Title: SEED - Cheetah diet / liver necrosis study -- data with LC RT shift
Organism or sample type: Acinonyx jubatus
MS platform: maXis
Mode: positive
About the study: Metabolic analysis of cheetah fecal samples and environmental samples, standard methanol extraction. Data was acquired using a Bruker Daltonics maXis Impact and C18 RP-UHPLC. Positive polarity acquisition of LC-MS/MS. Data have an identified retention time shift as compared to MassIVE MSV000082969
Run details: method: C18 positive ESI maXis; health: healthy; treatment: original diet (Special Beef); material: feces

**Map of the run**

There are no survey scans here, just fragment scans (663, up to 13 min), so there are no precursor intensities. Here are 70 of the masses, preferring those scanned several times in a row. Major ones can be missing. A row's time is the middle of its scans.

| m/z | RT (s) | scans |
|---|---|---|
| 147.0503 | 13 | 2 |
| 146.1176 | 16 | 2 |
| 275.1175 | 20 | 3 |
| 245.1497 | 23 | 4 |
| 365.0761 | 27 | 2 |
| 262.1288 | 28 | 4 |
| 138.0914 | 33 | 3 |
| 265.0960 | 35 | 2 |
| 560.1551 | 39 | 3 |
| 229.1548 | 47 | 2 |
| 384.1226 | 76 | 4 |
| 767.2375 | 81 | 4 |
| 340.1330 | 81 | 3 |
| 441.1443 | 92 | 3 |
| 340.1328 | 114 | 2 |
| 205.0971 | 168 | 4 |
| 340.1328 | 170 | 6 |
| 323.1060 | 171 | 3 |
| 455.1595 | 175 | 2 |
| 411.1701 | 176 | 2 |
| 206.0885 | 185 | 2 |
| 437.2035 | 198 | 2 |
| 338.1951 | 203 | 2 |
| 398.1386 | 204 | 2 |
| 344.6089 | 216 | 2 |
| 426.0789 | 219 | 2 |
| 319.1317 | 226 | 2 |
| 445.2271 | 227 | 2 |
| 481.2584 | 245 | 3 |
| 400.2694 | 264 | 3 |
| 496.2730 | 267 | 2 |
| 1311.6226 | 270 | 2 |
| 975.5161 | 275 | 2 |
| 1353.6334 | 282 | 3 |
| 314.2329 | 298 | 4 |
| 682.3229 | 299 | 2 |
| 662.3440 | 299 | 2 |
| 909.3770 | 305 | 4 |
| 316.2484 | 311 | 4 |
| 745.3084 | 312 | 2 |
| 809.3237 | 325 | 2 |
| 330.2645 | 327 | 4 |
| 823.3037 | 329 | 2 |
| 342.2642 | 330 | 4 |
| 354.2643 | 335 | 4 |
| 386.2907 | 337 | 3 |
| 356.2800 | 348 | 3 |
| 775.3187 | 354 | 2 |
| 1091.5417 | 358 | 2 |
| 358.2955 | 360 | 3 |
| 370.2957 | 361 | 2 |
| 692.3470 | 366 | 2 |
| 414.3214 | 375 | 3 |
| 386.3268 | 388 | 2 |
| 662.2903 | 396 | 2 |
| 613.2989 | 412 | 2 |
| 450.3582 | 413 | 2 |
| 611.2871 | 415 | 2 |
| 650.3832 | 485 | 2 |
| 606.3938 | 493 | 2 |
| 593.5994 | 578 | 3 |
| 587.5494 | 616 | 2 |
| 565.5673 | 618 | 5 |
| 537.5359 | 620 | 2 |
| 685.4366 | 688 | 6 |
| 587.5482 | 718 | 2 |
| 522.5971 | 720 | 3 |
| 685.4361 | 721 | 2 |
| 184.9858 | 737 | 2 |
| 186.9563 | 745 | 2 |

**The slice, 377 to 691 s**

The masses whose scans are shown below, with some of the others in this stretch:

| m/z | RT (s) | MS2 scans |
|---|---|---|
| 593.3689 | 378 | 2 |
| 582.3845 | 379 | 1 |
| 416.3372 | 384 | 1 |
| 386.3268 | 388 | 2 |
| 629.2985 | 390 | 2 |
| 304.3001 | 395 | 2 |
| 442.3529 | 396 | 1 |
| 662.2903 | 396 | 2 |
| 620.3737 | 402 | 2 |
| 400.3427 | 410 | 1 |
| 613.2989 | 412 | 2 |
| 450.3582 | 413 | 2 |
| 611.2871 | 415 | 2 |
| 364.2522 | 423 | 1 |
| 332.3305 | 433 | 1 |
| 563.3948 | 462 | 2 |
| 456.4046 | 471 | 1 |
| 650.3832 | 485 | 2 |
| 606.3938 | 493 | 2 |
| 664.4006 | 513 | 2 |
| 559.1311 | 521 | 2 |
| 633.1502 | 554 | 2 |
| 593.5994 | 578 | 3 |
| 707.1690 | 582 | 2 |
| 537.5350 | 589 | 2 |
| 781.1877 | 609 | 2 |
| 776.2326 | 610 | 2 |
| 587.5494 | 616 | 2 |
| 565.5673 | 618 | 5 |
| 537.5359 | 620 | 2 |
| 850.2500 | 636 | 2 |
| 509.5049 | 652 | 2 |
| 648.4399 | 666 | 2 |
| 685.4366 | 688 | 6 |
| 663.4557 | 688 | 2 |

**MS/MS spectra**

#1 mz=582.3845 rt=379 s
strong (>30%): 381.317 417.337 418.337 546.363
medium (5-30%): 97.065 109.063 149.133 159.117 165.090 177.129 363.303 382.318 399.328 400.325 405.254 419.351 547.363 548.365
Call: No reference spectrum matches. Formula: undetermined. Precursor loses 2 H2O to 546.363. By mass alone: 159.117 C12H15+, 149.133 C11H17+, 97.065 C6H9O+.

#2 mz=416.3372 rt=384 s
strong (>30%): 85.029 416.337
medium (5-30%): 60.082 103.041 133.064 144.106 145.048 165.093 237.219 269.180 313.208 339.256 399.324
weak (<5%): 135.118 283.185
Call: The ion is C23H46NO5+. Another ion of the same compound would help confirm this. (p = 0.92).
Peaks: m/z 416.337 precursor; m/z 135.118 C10H15+; m/z 133.064 C9H9O+; m/z 85.029 C4H5O2+

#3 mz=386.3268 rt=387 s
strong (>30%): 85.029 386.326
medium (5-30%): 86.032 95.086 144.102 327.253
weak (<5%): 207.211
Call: [M+H]+ of CAR 15:0, C22H43NO4 (rule-based lipid annotation).
Peaks: m/z 386.326 precursor; m/z 327.253 C19H35O4+ loss of C3H9N; m/z 207.211 C15H27+ loss of C7H17NO4; m/z 144.102 C7H14NO2+; m/z 95.086 C7H11+; m/z 85.029 C4H5O2+

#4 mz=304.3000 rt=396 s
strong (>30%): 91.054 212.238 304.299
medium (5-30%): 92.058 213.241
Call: Benzododecinium, CCCCCCCCCCCC[N+](C)(C)Cc1ccccc1 or a close isomer (C21H38N, [M]+). (p = 0.96). Likely class: Benzene and substituted derivatives.
Peaks: m/z 304.299 precursor; m/z 212.238 C14H30N+ loss of C7H8; m/z 91.054 C7H7+

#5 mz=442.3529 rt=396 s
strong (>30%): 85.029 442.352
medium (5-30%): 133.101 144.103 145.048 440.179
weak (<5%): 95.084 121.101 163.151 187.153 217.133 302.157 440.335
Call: acylcarnitine; CAR 18:1;O; C25H47NO5; [M+H]+. Only the carbons, unsaturation and extra oxygens of the chain are known.
Peaks: m/z 442.352 precursor; m/z 144.103 C7H14NO2+; m/z 133.101 C10H13+; m/z 121.101 C9H13+; m/z 85.029 C4H5O2+

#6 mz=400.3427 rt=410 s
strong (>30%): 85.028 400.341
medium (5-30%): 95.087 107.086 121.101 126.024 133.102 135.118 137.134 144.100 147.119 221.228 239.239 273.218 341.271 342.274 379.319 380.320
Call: [M+H]+ of CAR 16:0, C23H45NO4 (rule-based lipid annotation). The spectrum gives chain length, not branching or attachment site.
Peaks: m/z 400.341 precursor; m/z 133.102 C10H13+; m/z 121.101 C9H13+; m/z 107.086 C8H11+; m/z 85.028 C4H5O2+

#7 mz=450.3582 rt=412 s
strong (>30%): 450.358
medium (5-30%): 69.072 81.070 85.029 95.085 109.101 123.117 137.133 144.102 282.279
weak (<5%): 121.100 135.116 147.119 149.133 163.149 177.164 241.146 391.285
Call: [M+H]+ of CAR 20:3, C27H47NO4 (rule-based lipid annotation). Double-bond position and branching are not determined.
Peaks: m/z 450.358 precursor; m/z 391.285 C24H39O4+ loss of C3H9N; m/z 282.279 C18H36NO+ loss of C9H12O3; m/z 241.146 C16H19NO+•; m/z 177.164 C13H21+; m/z 163.149 C12H19+; m/z 149.133 C11H17+; m/z 144.102 C7H14NO2+; m/z 137.133 C10H17+; m/z 135.116 C10H15+; m/z 123.117 C9H15+; m/z 109.101 C8H13+; m/z 95.085 C7H11+; m/z 85.029 C4H5O2+; m/z 81.070 C6H9+

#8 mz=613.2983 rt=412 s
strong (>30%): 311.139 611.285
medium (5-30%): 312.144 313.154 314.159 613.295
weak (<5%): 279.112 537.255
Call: Ion C35H41N4O6+, likely [M+H]+ of C35H40N4O6; structure open. (p = 0.92). Likely class: Tetrapyrroles and derivatives.
Structure candidates for C35H40N4O6 [M+H]+, most likely first: C=CC1=C(C)C(=Cc2[nH]c(Cc3[nH]c(C=C4NC(=O)C(C)=C4C=C)c(C)c3CCC(=O)OC)c(CCC(=O)OC)c2C)NC1=O, p=35%; C=CC1=C(C)C(=O)NC1=Cc1[nH]c(Cc2[nH]c(C=C3NC(=O)C(C)=C3C=C)c(C)c2CCC(=O)OC)c(CCC(=O)OC)c1C, p=16%; C=CC1=C(C)C(=Cc2[nH]c(Cc3[nH]c(C=C4NC(=O)C(C=C)=C4C)c(C)c3CCC(=O)OC)c(CCC(=O)OC)c2C)NC1=O, p=8%; C=CC1=C(C)C(=O)NC1=Cc1[nH]c(Cc2[nH]c(C=C3NC(=O)C(C)=C3C=C)c(C)c2CC(C)C(=O)O)c(CC(C)C(=O)O)c1C, p=7%; C=CC1=C(C)C(=Cc2[nH]c(Cc3[nH]c(C=C4NC(=O)C(C=C)=C4C)c(C)c3C(C)CC(=O)O)c(C(C)CC(=O)O)c2C)NC1=O, p=5%; not listed, p=29%
Peaks: m/z 613.295 precursor; m/z 313.154 C18H21N2O3+; m/z 311.139 C18H19N2O3+; m/z 279.112 C17H15N2O2+

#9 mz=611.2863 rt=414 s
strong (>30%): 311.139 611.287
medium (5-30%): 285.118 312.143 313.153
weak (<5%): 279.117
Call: Ion C35H39N4O6+, likely [M+H]+ of C35H38N4O6; structure open. (p = 0.96). Likely class: Tetrapyrroles and derivatives.
Peaks: m/z 611.287 precursor; m/z 313.153 C15H23NO6+•; m/z 311.139 C18H19N2O3+; m/z 279.117 C22H15+

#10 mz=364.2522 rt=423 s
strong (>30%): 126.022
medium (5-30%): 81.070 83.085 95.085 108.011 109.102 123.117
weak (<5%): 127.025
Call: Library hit: Tau-C16:0; C18H37NO4S; [M+H]+; CCCCCCCCCCCCCCCC(=O)NCCS(=O)(=O)O. Chain isomers are possible. Class: Lipids and lipid-like molecules / Fatty Acyls.
Peaks: m/z 126.022 C2H8NO3S+; m/z 123.117 C9H15+; m/z 109.102 C8H13+; m/z 108.011 C2H6NO2S+; m/z 95.085 C7H11+; m/z 83.085 C6H11+; m/z 81.070 C6H9+

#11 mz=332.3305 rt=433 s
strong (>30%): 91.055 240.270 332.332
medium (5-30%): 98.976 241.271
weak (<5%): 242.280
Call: Benzyl-dimethyl-tetradecylammonium, CCCCCCCCCCCCCC[N+](C)(C)Cc1ccccc1 or a close isomer (C23H42N, [M]+). (p = 0.97). Likely class: Benzene and substituted derivatives.
Peaks: m/z 332.332 precursor; m/z 240.270 C16H34N+ loss of C7H8; m/z 91.055 C7H7+

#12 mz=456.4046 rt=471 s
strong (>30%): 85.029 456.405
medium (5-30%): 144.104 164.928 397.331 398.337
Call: The ion is C27H54NO4+. (p = 1.00). Likely class: Fatty Acyls.
Peaks: m/z 456.405 precursor; m/z 397.331 C24H45O4+ loss of C3H9N; m/z 85.029 C4H5O2+

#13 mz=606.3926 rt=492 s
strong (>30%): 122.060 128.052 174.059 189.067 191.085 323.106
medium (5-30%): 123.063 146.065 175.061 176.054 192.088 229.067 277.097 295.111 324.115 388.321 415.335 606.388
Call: Ion C33H56N3O5S+, likely [M+H]+ of C33H55N3O5S; structure open. (p = 0.92). Likely class: Carboxylic acids and derivatives.
Structure candidates for C33H55N3O5S [M+H]+, most likely first: CCCCCCCCCCCCCCCCCC(=O)NC(C(=O)NCC1NC(C(=O)O)C(C)(C)S1)c1ccc(O)cc1 (in silico), p=14%; CCCCCCCCCCCCCCCCCC(=O)Oc1ccc(C(N)C(=O)NCC2NC(C(=O)O)C(C)(C)S2)cc1 (in silico), p=3%; not listed, p=83%
Peaks: m/z 606.388 precursor; m/z 388.321 C25H42NO2+; m/z 277.097 C17H13N2O2+; m/z 174.059 C7H12NO2S+; m/z 128.052 C6H10NS+; m/z 122.060 C7H8NO+

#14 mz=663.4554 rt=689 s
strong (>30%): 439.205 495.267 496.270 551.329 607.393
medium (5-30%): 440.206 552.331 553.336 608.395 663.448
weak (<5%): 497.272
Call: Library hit: Tris(2,4-di-tert-butylphenyl)phosphate; C42H63O4P; [M+H]+; CC(C)(C)c1ccc(OP(=O)(Oc2ccc(C(C)(C)C)cc2C(C)(C)C)Oc2ccc(C(C)(C)C)cc2C(C)(C)C)c(C(C)(C)C)c1. Belongs to Organic acids and derivatives > Organic phosphoric acids and derivatives.
Peaks: m/z 663.448 precursor; m/z 607.393 C38H56O4P+ loss of C4H8; m/z 551.329 C34H48O4P+ loss of C8H16; m/z 495.267 C30H40O4P+ loss of C12H24; m/z 439.205 C26H32O4P+

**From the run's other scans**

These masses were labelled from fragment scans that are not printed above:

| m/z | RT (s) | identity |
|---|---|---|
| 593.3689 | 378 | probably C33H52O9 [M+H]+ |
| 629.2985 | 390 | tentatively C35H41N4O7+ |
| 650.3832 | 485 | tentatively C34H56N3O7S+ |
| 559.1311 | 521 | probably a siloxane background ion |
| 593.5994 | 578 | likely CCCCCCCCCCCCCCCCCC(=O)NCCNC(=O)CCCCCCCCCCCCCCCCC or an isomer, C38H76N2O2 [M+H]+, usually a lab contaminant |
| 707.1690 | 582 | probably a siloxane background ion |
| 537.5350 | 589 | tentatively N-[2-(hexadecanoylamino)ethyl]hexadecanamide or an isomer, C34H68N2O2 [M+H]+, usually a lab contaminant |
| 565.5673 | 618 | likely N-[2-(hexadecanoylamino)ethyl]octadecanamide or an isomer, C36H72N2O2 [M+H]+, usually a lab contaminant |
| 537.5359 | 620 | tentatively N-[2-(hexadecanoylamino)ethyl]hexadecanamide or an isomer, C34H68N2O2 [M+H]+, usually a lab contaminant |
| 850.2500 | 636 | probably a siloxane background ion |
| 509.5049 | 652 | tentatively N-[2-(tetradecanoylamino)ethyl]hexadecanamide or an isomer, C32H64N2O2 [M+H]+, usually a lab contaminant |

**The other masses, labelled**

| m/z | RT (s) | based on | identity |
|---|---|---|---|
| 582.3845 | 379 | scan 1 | unknown |
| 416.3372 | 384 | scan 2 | probably C23H46NO5+ |
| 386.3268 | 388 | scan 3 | CAR 15:0, C22H43NO4 [M+H]+ |
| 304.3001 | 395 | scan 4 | Benzododecinium or an isomer, C21H38N [M]+, usually a lab contaminant |
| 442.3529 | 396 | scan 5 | CAR 18:1;O, C25H47NO5 [M+H]+ |
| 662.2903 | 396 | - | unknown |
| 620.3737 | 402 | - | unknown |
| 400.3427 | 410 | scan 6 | CAR 16:0, C23H45NO4 [M+H]+ |
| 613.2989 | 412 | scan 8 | probably C35H40N4O6 [M+H]+ |
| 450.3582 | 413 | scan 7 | CAR 20:3, C27H47NO4 [M+H]+ |
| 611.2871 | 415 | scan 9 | probably C35H38N4O6 [M+H]+ |
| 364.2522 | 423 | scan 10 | putatively Tau-C16:0 or an isomer, C18H37NO4S [M+H]+ |
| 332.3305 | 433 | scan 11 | Benzyl-dimethyl-tetradecylammonium or an isomer, C23H42N [M]+, usually a lab contaminant |
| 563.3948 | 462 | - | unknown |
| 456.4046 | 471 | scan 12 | C27H54NO4+ |
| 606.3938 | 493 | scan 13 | probably C33H55N3O5S [M+H]+ |
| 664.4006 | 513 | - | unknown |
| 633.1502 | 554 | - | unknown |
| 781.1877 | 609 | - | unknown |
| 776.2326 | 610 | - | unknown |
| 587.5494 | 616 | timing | probably [M+Na]+ of the molecule that gives 565.5673 (likely N-[2-(hexadecanoylamino)ethyl]octadecanamide or an isomer), usually a lab contaminant |
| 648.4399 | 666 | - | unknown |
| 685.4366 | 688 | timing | probably [M+Na]+ of the molecule that gives 663.4557 (putatively Tris(2,4-di-tert-butylphenyl)phosphate), usually a lab contaminant |
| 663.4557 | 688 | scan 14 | putatively Tris(2,4-di-tert-butylphenyl)phosphate, C42H63O4P [M+H]+, usually a lab contaminant |

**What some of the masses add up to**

- At 618 s, 2 masses probably come from one molecule, likely N-[2-(hexadecanoylamino)ethyl]octadecanamide or an isomer (C36H72N2O2), usually a lab contaminant: 565.5673 [M+H]+ and 587.5494 [M+Na]+.
- At 688 s, 2 masses probably come from one molecule, putatively Tris(2,4-di-tert-butylphenyl)phosphate (C42H63O4P), usually a lab contaminant: 663.4557 [M+H]+ and 685.4366 [M+Na]+.